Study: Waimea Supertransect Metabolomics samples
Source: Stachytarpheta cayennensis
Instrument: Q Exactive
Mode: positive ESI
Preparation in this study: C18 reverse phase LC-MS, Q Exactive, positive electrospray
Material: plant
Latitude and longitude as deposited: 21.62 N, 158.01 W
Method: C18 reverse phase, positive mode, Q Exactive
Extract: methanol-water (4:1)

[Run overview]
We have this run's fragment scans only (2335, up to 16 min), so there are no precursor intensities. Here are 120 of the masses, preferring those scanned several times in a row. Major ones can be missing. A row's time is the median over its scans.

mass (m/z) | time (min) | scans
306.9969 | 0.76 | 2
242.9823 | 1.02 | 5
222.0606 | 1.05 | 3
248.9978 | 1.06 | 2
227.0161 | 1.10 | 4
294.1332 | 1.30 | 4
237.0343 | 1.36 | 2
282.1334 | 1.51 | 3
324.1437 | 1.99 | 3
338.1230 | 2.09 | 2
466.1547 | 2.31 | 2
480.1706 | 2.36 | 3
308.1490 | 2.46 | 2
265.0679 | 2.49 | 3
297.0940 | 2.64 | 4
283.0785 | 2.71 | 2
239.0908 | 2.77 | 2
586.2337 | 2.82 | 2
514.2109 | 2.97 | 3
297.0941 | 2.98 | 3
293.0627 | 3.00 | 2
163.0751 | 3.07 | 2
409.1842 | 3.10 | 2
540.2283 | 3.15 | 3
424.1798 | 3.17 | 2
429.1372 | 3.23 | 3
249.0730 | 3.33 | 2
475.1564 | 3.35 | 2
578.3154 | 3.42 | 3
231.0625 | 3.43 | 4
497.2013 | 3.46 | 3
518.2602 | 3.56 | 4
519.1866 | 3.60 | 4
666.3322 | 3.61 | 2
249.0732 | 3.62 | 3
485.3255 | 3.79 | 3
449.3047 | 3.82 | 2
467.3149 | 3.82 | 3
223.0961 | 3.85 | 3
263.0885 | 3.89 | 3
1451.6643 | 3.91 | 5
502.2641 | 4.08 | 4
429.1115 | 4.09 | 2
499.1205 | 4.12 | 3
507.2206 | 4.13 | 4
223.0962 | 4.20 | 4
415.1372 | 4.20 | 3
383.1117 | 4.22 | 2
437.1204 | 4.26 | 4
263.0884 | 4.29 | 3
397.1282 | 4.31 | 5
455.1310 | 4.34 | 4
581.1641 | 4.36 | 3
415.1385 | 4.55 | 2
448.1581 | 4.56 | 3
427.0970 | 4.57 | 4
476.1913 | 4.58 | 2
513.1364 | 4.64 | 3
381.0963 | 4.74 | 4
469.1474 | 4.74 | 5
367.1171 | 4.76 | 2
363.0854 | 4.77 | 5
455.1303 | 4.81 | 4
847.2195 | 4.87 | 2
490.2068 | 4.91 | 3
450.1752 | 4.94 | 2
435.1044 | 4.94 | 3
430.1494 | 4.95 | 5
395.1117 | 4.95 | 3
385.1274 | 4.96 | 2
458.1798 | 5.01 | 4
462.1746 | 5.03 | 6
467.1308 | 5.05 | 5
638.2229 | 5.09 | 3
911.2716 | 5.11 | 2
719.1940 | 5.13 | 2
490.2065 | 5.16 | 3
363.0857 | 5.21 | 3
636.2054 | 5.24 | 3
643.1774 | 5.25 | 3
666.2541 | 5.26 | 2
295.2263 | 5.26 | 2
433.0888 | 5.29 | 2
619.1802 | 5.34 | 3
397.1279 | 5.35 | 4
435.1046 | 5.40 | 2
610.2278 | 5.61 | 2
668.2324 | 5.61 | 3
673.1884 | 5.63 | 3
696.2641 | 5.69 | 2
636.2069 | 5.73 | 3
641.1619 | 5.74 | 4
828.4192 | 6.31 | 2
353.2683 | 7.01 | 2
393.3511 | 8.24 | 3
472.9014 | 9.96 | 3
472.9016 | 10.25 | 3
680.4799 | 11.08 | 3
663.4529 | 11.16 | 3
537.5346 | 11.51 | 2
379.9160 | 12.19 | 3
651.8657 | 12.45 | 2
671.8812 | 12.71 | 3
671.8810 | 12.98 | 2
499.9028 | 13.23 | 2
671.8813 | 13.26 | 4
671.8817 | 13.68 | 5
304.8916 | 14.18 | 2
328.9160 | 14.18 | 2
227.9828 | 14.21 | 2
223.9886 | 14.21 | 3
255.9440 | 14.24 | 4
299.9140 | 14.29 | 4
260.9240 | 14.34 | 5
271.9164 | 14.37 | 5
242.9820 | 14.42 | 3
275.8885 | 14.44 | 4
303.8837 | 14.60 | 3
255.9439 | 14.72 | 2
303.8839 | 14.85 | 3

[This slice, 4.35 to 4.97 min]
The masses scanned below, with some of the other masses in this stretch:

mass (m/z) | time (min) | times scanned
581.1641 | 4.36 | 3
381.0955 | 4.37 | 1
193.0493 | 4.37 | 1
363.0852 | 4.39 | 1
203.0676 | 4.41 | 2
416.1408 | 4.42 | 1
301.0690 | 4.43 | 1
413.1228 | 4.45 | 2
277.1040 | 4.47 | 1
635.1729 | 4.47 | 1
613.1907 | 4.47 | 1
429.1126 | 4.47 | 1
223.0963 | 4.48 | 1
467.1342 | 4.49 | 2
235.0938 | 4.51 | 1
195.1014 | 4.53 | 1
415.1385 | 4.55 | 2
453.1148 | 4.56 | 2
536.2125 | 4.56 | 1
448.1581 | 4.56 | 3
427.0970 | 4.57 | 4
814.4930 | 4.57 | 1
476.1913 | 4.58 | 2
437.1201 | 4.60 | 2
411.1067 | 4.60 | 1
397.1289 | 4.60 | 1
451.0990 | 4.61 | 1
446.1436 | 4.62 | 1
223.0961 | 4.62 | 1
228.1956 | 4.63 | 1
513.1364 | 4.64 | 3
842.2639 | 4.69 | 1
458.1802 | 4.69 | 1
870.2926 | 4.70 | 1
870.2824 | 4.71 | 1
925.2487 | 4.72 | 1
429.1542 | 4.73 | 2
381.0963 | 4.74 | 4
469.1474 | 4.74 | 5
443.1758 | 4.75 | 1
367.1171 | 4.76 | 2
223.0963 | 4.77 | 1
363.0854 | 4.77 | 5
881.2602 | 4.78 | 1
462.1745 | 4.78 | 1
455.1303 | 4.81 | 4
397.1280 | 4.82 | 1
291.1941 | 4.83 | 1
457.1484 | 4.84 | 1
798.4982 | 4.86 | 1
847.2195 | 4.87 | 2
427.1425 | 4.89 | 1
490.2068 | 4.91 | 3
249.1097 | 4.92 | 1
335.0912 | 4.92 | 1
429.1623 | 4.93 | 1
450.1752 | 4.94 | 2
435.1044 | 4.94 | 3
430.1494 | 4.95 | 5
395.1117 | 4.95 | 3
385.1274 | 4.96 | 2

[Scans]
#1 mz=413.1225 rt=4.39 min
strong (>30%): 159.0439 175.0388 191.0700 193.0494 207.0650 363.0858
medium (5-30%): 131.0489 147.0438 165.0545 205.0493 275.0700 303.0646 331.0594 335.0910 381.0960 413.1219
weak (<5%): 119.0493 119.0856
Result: The ion is C22H21O8+. Confidence 0.98.
Assigned peaks: 119.0493 = C8H7O+; 131.0489 = C9H7O+; 147.0438 = C9H7O2+; 159.0439 = C10H7O2+; 165.0545 = C9H9O3+; 175.0388 = C10H7O3+; 191.0700 = C11H11O3+; 193.0494 = C10H9O4+; 205.0493 = C11H9O4+; 207.0650 = C11H11O4+; 275.0700 = C18H11O3+ (C4H10O5 lost); 303.0646 = C19H11O4+; 335.0910 = C20H15O5+ (C2H6O3 lost); 363.0858 = C21H15O6+; 413.1219 = C22H21O8+ precursor

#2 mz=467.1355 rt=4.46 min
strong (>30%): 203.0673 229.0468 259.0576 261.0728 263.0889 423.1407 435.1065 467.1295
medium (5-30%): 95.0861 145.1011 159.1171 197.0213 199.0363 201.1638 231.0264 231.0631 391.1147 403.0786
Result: By mass alone: 159.1171 C12H15+, 145.1011 C11H13+, 95.0861 C7H11+. Formula: undetermined. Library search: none.

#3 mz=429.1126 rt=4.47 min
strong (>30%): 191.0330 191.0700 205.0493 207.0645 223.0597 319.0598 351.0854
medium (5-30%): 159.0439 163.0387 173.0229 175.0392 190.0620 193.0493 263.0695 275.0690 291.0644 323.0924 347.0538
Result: Reads as metal adduct ion. Confidence 0.63.

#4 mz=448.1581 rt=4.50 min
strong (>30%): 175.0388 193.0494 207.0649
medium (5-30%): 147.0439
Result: C22H26NO9+; most likely C22H22O9 as [M+NH4]+. No structure assigned. Confidence 0.73.
Assigned peaks: 147.0439 = C9H7O2+; 175.0388 = C10H7O3+; 193.0494 = C10H9O4+; 207.0649 = C11H11O4+
Candidates for C22H22O9 [M+NH4]+, with the chance of each: COc1cc(C=CC(=O)Oc2c(OC)cc(C=CC(=O)O)cc2OC)cc(OC)c1O: 0.21; none of these: 0.79

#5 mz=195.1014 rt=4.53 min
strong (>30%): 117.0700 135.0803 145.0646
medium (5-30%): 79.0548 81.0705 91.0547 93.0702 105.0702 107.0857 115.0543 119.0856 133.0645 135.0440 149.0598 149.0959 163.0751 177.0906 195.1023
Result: The ion is C11H15O3+. Confidence 1.00.
Assigned peaks: 79.0548 = C6H7+ (C5H8O3 lost); 81.0705 = C6H9+ (C5H6O3 lost); 91.0547 = C7H7+ (C4H8O3 lost); 93.0702 = C7H9+ (C4H6O3 lost); 105.0702 = C8H9+ (C3H6O3 lost); 107.0857 = C8H11+ (C3H4O3 lost); 115.0543 = C9H7+; 117.0700 = C9H9+ (C2H6O3 lost); 119.0856 = C9H11+ (C2H4O3 lost); 133.0645 = C9H9O+ (C2H6O2 lost); 135.0440 = C8H7O2+ (C3H8O lost); 135.0803 = C9H11O+ (C2H4O2 lost); 145.0646 = C10H9O+; 149.0598 = C9H9O2+ (C2H6O lost); 149.0959 = C10H13O+ (CH2O2 lost); 163.0751 = C10H11O2+ (CH4O lost); 177.0906 = C11H13O2+ (H2O lost); 195.1023 = C11H15O3+ precursor

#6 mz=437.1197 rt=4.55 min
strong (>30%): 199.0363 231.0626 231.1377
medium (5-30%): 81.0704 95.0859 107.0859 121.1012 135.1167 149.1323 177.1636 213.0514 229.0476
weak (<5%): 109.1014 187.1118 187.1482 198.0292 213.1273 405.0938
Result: C22H22NaO8+; most likely C22H22O8 as [M+Na]+. No structure assigned. Confidence 0.75.
Assigned peaks: 81.0704 = C6H9+; 95.0859 = C7H11+; 107.0859 = C8H11+; 109.1014 = C8H13+; 121.1012 = C9H13+; 135.1167 = C10H15+; 149.1323 = C11H17+; 187.1482 = C14H19+; 199.0363 = C10H8NaO3+; 213.1273 = C15H17O+; 229.0476 = C11H10NaO4+; 231.0626 = C11H12NaO4+; 231.1377 = C15H19O2+; 405.0938 = C21H18NaO7+ (CH4O lost)

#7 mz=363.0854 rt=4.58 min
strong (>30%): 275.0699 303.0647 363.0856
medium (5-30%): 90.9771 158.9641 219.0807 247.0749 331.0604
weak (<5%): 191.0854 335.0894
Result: Best ion formula, uncertain: C21H15O6+. Confidence 0.81.
Assigned peaks: 219.0807 = C16H11O+ (C5H4O5 lost); 247.0749 = C17H11O2+ (C4H4O4 lost); 275.0699 = C18H11O3+ (C3H4O3 lost); 303.0647 = C19H11O4+ (C2H4O2 lost); 331.0604 = C20H11O5+ (CH4O lost); 363.0856 = C21H15O6+ precursor

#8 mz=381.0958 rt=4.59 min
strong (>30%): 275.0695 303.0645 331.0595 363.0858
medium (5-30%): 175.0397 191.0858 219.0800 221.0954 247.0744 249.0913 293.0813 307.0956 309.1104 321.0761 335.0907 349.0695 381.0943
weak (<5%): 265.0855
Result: Best ion formula, uncertain: C21H17O7+. Confidence 0.66.
Assigned peaks: 175.0397 = C10H7O3+; 191.0858 = C15H11+ (C6H6O7 lost); 219.0800 = C16H11O+ (C5H6O6 lost); 221.0954 = C16H13O+ (C5H4O6 lost); 249.0913 = C17H13O2+ (C4H4O5 lost); 265.0855 = C17H13O3+ (C4H4O4 lost); 293.0813 = C18H13O4+ (C3H4O3 lost); 303.0645 = C19H11O4+ (C2H6O3 lost); 321.0761 = C19H13O5+ (C2H4O2 lost); 331.0595 = C20H11O5+; 335.0907 = C20H15O5+ (CH2O2 lost); 363.0858 = C21H15O6+ (H2O lost); 381.0943 = C21H17O7+ precursor

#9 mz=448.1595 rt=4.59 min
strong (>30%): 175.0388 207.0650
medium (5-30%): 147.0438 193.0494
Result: C22H26NO9+; most likely C22H22O9 as [M+NH4]+. No structure assigned. Confidence 0.73.
Assigned peaks: 147.0438 = C9H7O2+; 175.0388 = C10H7O3+; 193.0494 = C10H9O4+; 207.0650 = C11H11O4+
Candidates for C22H22O9 [M+NH4]+, with the chance of each: COc1cc(C=CC(=O)Oc2c(OC)cc(C=CC(=O)O)cc2OC)cc(OC)c1O: 0.21; none of these: 0.79

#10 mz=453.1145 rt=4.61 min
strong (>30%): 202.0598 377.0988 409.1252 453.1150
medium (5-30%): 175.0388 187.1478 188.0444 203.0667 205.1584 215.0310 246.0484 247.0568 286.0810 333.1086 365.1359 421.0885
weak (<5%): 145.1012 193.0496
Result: Comes out with scan 4, and together they fit one molecule, C22H22O9, as [M+NH4]+ there and [M+Na]+ here. That would make the ion C22H22NaO9+.
Assigned peaks: 145.1012 = C11H13+; 175.0388 = C10H7O3+; 187.1478 = C14H19+; 193.0496 = C10H9O4+; 202.0598 = C10H11NaO3+•; 215.0310 = C10H8NaO4+; 365.1359 = C20H22NaO5+ (C2O4 lost); 377.0988 = C20H18NaO6+ (C2H4O3 lost); 409.1252 = C21H22NaO7+ (CO2 lost); 453.1150 = C22H22NaO9+ precursor

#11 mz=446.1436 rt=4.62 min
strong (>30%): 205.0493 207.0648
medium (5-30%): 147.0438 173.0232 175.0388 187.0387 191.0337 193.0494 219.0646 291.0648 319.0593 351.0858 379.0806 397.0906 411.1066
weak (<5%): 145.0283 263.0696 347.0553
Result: C22H24NO9+; most likely C22H20O9 as [M+NH4]+. No structure assigned. Confidence 0.98.
Assigned peaks: 147.0438 = C9H7O2+; 175.0388 = C10H7O3+; 187.0387 = C11H7O3+; 191.0337 = C10H7O4+; 193.0494 = C10H9O4+; 205.0493 = C11H9O4+; 207.0648 = C11H11O4+; 219.0646 = C12H11O4+; 263.0696 = C17H11O3+ (C5H13NO6 lost); 351.0858 = C20H15O6+; 379.0806 = C21H15O7+; 411.1066 = C22H19O8+ (H2O + NH3 lost)

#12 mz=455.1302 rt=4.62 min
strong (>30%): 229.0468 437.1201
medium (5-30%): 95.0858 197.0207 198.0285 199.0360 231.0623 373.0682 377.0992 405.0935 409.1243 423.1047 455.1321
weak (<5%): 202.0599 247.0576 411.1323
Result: Best ion formula, uncertain: C22H24NaO9+. Confidence 0.66.
Assigned peaks: 95.0858 = C7H11+; 197.0207 = C10H6NaO3+; 198.0285 = C10H7NaO3+•; 199.0360 = C10H8NaO3+; 229.0468 = C11H10NaO4+; 231.0623 = C11H12NaO4+; 247.0576 = C11H12NaO5+; 377.0992 = C20H18NaO6+ (C2H6O3 lost); 423.1047 = C21H20NaO8+ (CH4O lost); 437.1201 = C22H22NaO8+ (H2O lost); 455.1321 = C22H24NaO9+ precursor

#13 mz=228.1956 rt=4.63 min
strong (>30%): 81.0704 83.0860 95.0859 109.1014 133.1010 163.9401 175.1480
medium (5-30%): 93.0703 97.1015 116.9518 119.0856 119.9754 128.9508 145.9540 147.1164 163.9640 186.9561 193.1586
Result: The ion is C13H26NO2+. Confidence 1.00. Class: Fatty Acyls.
Assigned peaks: 81.0704 = C6H9+ (C7H17NO2 lost); 83.0860 = C6H11+ (C7H15NO2 lost); 93.0703 = C7H9+; 95.0859 = C7H11+ (C6H15NO2 lost); 97.1015 = C7H13+ (C6H13NO2 lost); 109.1014 = C8H13+ (C5H13NO2 lost); 119.0856 = C9H11+; 133.1010 = C10H13+; 147.1164 = C11H15+; 175.1480 = C13H19+ (2 H2O + NH3 lost); 193.1586 = C13H21O+ (H2O + NH3 lost)

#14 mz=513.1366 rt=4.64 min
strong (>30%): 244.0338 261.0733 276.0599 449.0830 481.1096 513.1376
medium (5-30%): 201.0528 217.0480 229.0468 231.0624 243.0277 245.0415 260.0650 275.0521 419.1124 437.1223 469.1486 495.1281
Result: C24H26NaO11+; most likely C24H26O11 as [M+Na]+. No structure assigned. Confidence 0.88.
Assigned peaks: 201.0528 = C10H10NaO3+; 217.0480 = C10H10NaO4+; 229.0468 = C11H10NaO4+; 231.0624 = C11H12NaO4+; 244.0338 = C11H9NaO5+•; 245.0415 = C11H10NaO5+; 260.0650 = C12H13NaO5+•; 261.0733 = C12H14NaO5+; 275.0521 = C12H12NaO6+; 276.0599 = C12H13NaO6+•; 419.1124 = C24H19O7+; 469.1486 = C23H26NaO9+ (CO2 lost); 481.1096 = C23H22NaO10+ (CH4O lost); 495.1281 = C24H24NaO10+ (H2O lost); 513.1376 = C24H26NaO11+ precursor

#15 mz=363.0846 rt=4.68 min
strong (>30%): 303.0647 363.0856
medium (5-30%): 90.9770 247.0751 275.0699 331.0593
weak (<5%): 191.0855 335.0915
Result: Best ion formula, uncertain: C21H15O6+. Confidence 0.81.
Assigned peaks: 247.0751 = C17H11O2+ (C4H4O4 lost); 275.0699 = C18H11O3+ (C3H4O3 lost); 303.0647 = C19H11O4+ (C2H4O2 lost); 363.0856 = C21H15O6+ precursor

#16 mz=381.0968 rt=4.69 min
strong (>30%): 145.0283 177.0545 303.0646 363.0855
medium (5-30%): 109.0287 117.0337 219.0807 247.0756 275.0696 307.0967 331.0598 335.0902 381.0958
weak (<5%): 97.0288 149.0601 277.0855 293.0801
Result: The ion is C21H17O7+. This scan alone may not settle the call. Confidence 0.91.
Assigned peaks: 109.0287 = C6H5O2+; 117.0337 = C8H5O+; 145.0283 = C9H5O2+; 177.0545 = C10H9O3+; 219.0807 = C16H11O+ (C5H6O6 lost); 247.0756 = C17H11O2+ (C4H6O5 lost); 275.0696 = C18H11O3+ (C3H6O4 lost); 303.0646 = C19H11O4+ (C2H6O3 lost); 307.0967 = C19H15O4+ (C2H2O3 lost); 331.0598 = C20H11O5+; 381.0958 = C21H17O7+ precursor

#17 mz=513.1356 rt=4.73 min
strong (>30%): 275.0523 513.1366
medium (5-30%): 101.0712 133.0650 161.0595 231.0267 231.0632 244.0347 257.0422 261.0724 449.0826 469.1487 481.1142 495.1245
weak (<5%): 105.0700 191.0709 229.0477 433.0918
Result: Best ion formula, uncertain: C24H26NaO11+. This scan alone may not settle the call. Confidence 0.86.
Assigned peaks: 105.0700 = C8H9+; 133.0650 = C9H9O+; 161.0595 = C10H9O2+; 191.0709 = C11H11O3+; 229.0477 = C11H10NaO4+; 231.0267 = C10H8NaO5+; 231.0632 = C11H12NaO4+; 244.0347 = C11H9NaO5+•; 257.0422 = C12H10NaO5+; 275.0523 = C12H12NaO6+; 513.1366 = C24H26NaO11+ precursor

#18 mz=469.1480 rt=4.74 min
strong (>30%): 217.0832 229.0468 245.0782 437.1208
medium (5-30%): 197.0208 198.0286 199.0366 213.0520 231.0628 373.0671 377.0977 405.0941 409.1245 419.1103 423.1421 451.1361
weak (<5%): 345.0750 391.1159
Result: Tentative formulas, best first: C20H30KO10+ 0.17. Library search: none.

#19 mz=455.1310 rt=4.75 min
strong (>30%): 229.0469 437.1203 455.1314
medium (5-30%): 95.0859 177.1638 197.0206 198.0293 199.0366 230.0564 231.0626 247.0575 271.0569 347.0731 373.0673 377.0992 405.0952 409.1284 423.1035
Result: Best ion formula, uncertain: C22H24NaO9+. Confidence 0.66.
Assigned peaks: 95.0859 = C7H11+; 197.0206 = C10H6NaO3+; 198.0293 = C10H7NaO3+•; 199.0366 = C10H8NaO3+; 229.0469 = C11H10NaO4+; 231.0626 = C11H12NaO4+; 247.0575 = C11H12NaO5+; 347.0731 = C15H16NaO8+ (C7H8O lost); 377.0992 = C20H18NaO6+ (C2H6O3 lost); 437.1203 = C22H22NaO8+ (H2O lost); 455.1314 = C22H24NaO9+ precursor

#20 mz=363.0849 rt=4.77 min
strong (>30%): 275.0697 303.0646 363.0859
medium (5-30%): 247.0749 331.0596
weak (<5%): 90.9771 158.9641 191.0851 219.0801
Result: Best ion formula, uncertain: C21H15O6+. Confidence 0.81.
Assigned peaks: 191.0851 = C15H11+ (C6H4O6 lost); 219.0801 = C16H11O+ (C5H4O5 lost); 247.0749 = C17H11O2+ (C4H4O4 lost); 275.0697 = C18H11O3+ (C3H4O3 lost); 303.0646 = C19H11O4+ (C2H4O2 lost); 331.0596 = C20H11O5+ (CH4O lost); 363.0859 = C21H15O6+ precursor

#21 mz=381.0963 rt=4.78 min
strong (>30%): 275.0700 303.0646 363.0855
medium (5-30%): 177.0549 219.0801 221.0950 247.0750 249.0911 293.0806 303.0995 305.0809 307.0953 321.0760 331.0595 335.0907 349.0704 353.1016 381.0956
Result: Best ion formula, uncertain: C21H17O7+. Confidence 0.66.
Assigned peaks: 177.0549 = C10H9O3+; 219.0801 = C16H11O+ (C5H6O6 lost); 247.0750 = C17H11O2+ (C4H6O5 lost); 249.0911 = C17H13O2+ (C4H4O5 lost); 275.0700 = C18H11O3+ (C3H6O4 lost); 293.0806 = C18H13O4+ (C3H4O3 lost); 303.0646 = C19H11O4+ (C2H6O3 lost); 305.0809 = C19H13O4+ (C2H4O3 lost); 321.0760 = C19H13O5+ (C2H4O2 lost); 331.0595 = C20H11O5+; 335.0907 = C20H15O5+ (CH2O2 lost); 349.0704 = C20H13O6+ (CH4O lost); 353.1016 = C20H17O6+ (CO lost); 381.0956 = C21H17O7+ precursor

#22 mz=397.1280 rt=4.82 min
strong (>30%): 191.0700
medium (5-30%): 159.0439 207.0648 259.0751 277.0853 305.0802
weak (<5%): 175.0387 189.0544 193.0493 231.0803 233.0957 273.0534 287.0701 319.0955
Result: The ion is C22H21O7+. Confidence 0.97.
Assigned peaks: 159.0439 = C10H7O2+; 175.0387 = C10H7O3+; 191.0700 = C11H11O3+; 207.0648 = C11H11O4+ (C11H10O3 lost); 259.0751 = C18H11O2+ (C4H10O5 lost); 277.0853 = C18H13O3+ (C4H8O4 lost); 287.0701 = C19H11O3+; 305.0802 = C19H13O4+ (C3H8O3 lost)
Candidates for C22H20O7 [M+H]+, with the chance of each: Preussomerin YT2, COC1CCC23Oc4cccc5c4C(Oc4ccc(O)c1c42)(O3)C(OC)CC5=O: 0.13; COC(=O)C1=COC2OC3C(=Cc4ccc(C)c(OC)c4)C(=O)OC34C=CC1C24: 0.03; none of these: 0.84

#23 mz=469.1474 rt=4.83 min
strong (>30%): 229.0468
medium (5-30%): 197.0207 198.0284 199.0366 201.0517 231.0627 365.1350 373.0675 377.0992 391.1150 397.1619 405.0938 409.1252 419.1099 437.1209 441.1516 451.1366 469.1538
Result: Mass differences fit H2O to 451.1366, CH4O to 437.1209. Tentative formulas, best first: C18H30O12P+ 0.51; C23H26NaO9+ 0.09. Top candidate: [M+H]+ of C18H29O12P. Under C18H30O12P+: fragment formulas: 451.1366 C18H28O11P+, 441.1516 C17H30O11P+, 437.1209 C17H26O11P+, 419.1099 C17H24O10P+, 409.1252 C16H26O10P+, 405.0938 C16H22O10P+, 397.1619 C16H30O9P+, 391.1150 C16H24O9P+, 377.0992 C15H22O9P+, 373.0675 C15H18O9P+, 231.0627 C6H16O7P+, 229.0468 C6H14O7P+, 201.0517 C5H14O6P+, 199.0366 C5H12O6P+, 197.0207 C5H10O6P+. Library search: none.

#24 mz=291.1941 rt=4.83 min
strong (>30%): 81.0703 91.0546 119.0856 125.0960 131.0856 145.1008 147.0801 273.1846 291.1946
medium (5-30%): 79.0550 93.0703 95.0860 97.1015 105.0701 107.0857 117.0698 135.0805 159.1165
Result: The ion is C18H27O3+. Confidence 1.00.
Assigned peaks: 79.0550 = C6H7+; 81.0703 = C6H9+; 91.0546 = C7H7+; 93.0703 = C7H9+ (C11H18O3 lost); 95.0860 = C7H11+ (C11H16O3 lost); 97.1015 = C7H13+ (C11H14O3 lost); 105.0701 = C8H9+ (C10H18O3 lost); 107.0857 = C8H11+ (C10H16O3 lost); 117.0698 = C9H9+ (C9H18O3 lost); 119.0856 = C9H11+ (C9H16O3 lost); 125.0960 = C8H13O+ (C10H14O2 lost); 131.0856 = C10H11+ (C8H16O3 lost); 135.0805 = C9H11O+ (C9H16O2 lost); 145.1008 = C11H13+ (C7H14O3 lost); 147.0801 = C10H11O+ (C8H16O2 lost); 159.1165 = C12H15+ (C6H12O3 lost); 273.1846 = C18H25O2+ (H2O lost); 291.1946 = C18H27O3+ precursor

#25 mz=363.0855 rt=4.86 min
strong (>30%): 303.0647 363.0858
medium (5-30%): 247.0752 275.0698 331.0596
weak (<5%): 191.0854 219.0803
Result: Best ion formula, uncertain: C21H15O6+. Confidence 0.81.
Assigned peaks: 191.0854 = C15H11+ (C6H4O6 lost); 247.0752 = C17H11O2+ (C4H4O4 lost); 275.0698 = C18H11O3+ (C3H4O3 lost); 303.0647 = C19H11O4+ (C2H4O2 lost); 331.0596 = C20H11O5+ (CH4O lost); 363.0858 = C21H15O6+ precursor

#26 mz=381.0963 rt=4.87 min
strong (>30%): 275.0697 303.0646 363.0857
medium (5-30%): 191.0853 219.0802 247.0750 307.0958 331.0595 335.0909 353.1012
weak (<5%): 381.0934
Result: Best ion formula, uncertain: C21H17O7+. Confidence 0.66.
Assigned peaks: 191.0853 = C15H11+ (C6H6O7 lost); 219.0802 = C16H11O+ (C5H6O6 lost); 247.0750 = C17H11O2+ (C4H6O5 lost); 275.0697 = C18H11O3+ (C3H6O4 lost); 303.0646 = C19H11O4+ (C2H6O3 lost); 307.0958 = C19H15O4+ (C2H2O3 lost); 331.0595 = C20H11O5+; 335.0909 = C20H15O5+ (CH2O2 lost); 363.0857 = C21H15O6+ (H2O lost); 381.0934 = C21H17O7+ precursor

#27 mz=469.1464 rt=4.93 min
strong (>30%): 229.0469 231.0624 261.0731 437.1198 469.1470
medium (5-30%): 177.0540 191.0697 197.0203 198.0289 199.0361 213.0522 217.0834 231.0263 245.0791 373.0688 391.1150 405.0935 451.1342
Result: Best ion formula, uncertain: C23H26NaO9+. Possibly formed in the source. Confidence 0.67.
Assigned peaks: 177.0540 = C10H9O3+; 191.0697 = C11H11O3+; 197.0203 = C10H6NaO3+; 198.0289 = C10H7NaO3+•; 199.0361 = C10H8NaO3+; 213.0522 = C11H10NaO3+; 217.0834 = C11H14NaO3+; 229.0469 = C11H10NaO4+; 231.0263 = C10H8NaO5+; 231.0624 = C11H12NaO4+; 245.0791 = C12H14NaO4+; 261.0731 = C12H14NaO5+; 391.1150 = C21H20NaO6+ (C2H6O3 lost); 437.1198 = C22H22NaO8+ (CH4O lost); 469.1470 = C23H26NaO9+ precursor

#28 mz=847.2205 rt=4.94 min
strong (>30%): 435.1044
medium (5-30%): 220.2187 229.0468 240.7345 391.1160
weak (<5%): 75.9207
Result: C44H40NaO16+; most likely C22H20O8 as [2M+Na]+. No structure assigned. This ion alone may not settle the call. Confidence 0.76.
Assigned peaks: 229.0468 = C11H10NaO4+; 391.1160 = C21H20NaO6+; 435.1044 = C22H20NaO8+

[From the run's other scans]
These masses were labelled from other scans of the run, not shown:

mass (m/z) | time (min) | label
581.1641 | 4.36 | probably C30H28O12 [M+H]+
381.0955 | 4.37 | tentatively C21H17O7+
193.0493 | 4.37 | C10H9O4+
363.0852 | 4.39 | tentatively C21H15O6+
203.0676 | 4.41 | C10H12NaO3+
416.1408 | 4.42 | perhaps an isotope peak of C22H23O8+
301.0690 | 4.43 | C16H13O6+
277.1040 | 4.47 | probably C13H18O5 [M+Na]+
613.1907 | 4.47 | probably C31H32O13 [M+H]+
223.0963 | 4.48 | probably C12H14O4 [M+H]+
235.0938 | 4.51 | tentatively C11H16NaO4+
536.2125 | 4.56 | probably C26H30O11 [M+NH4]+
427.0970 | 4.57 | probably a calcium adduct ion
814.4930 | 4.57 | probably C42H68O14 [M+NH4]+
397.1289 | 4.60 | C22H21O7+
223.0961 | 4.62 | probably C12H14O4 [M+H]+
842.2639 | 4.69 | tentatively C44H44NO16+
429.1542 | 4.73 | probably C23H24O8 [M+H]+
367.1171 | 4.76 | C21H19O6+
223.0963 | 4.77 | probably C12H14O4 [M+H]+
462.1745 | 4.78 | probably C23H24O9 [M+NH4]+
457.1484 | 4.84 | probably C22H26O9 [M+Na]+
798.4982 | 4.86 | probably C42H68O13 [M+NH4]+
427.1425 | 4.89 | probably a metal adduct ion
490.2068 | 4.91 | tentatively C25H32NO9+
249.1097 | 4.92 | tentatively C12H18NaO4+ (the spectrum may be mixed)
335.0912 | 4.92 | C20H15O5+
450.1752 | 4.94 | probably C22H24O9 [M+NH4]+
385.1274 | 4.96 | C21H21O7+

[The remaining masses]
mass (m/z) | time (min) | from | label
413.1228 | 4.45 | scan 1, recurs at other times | C22H21O8+ (perhaps background, or a peak's tail)
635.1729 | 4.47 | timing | probably [M+Na]+ of the molecule that gives 613.1907 (C31H32O13)
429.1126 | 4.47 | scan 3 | probably a metal adduct ion
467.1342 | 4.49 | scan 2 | unlabelled
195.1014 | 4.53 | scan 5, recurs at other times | C11H15O3+ (perhaps background, or a peak's tail)
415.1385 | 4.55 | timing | probably [M+H]+ of the molecule that gives 437.1201 (C22H22O8)
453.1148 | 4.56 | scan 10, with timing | probably [M+Na]+ of the molecule that gives 448.1581 (C22H22O9)
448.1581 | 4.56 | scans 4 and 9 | probably C22H22O9 [M+NH4]+
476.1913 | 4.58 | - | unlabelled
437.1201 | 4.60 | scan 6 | probably C22H22O8 [M+Na]+
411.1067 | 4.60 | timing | probably [M+H-H2O]+ of the molecule that gives 446.1436 (C22H20O9)
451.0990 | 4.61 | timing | probably [M+Na]+ of the molecule that gives 446.1436 (C22H20O9)
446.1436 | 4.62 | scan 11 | probably C22H20O9 [M+NH4]+
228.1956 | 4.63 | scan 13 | C13H26NO2+
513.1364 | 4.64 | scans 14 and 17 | probably C24H26O11 [M+Na]+
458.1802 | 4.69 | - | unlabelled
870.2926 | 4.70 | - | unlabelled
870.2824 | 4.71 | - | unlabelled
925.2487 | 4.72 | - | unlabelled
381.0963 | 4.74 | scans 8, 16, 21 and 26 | tentatively C21H17O7+
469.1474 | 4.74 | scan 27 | tentatively C23H26NaO9+
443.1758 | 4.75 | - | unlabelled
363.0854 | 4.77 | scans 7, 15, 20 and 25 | tentatively C21H15O6+
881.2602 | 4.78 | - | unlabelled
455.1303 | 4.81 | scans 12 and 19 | tentatively C22H24NaO9+
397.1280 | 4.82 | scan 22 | C22H21O7+
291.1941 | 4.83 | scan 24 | C18H27O3+
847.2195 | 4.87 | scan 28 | probably C22H20O8 [2M+Na]+
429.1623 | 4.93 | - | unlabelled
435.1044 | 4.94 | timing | probably [M+Na]+ of the molecule that gives 847.2195 (C22H20O8)
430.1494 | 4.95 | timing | probably [M+NH4]+ of the molecule that gives 847.2195 (C22H20O8)
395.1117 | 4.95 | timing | probably [M+H-H2O]+ of the molecule that gives 847.2195 (C22H20O8)

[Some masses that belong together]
- At 4.47 min, 2 masses probably come from one molecule, C31H32O13: 613.1907 [M+H]+ and 635.1729 [M+Na]+.
- At 4.56 min, 2 masses probably come from one molecule, C22H22O9: 448.1581 [M+NH4]+ and 453.1148 [M+Na]+.
- At 4.60 min, 2 masses probably come from one molecule, C22H22O8: 437.1201 [M+Na]+ and 415.1385 [M+H]+.
- At 4.62 min, 3 masses probably come from one molecule, C22H20O9: 446.1436 [M+NH4]+, 451.0990 [M+Na]+ and 411.1067 [M+H-H2O]+.
- At 4.87 min, 4 masses probably come from one molecule, C22H20O8: 847.2195 [2M+Na]+, 435.1044 [M+Na]+, 430.1494 [M+NH4]+ and 395.1117 [M+H-H2O]+.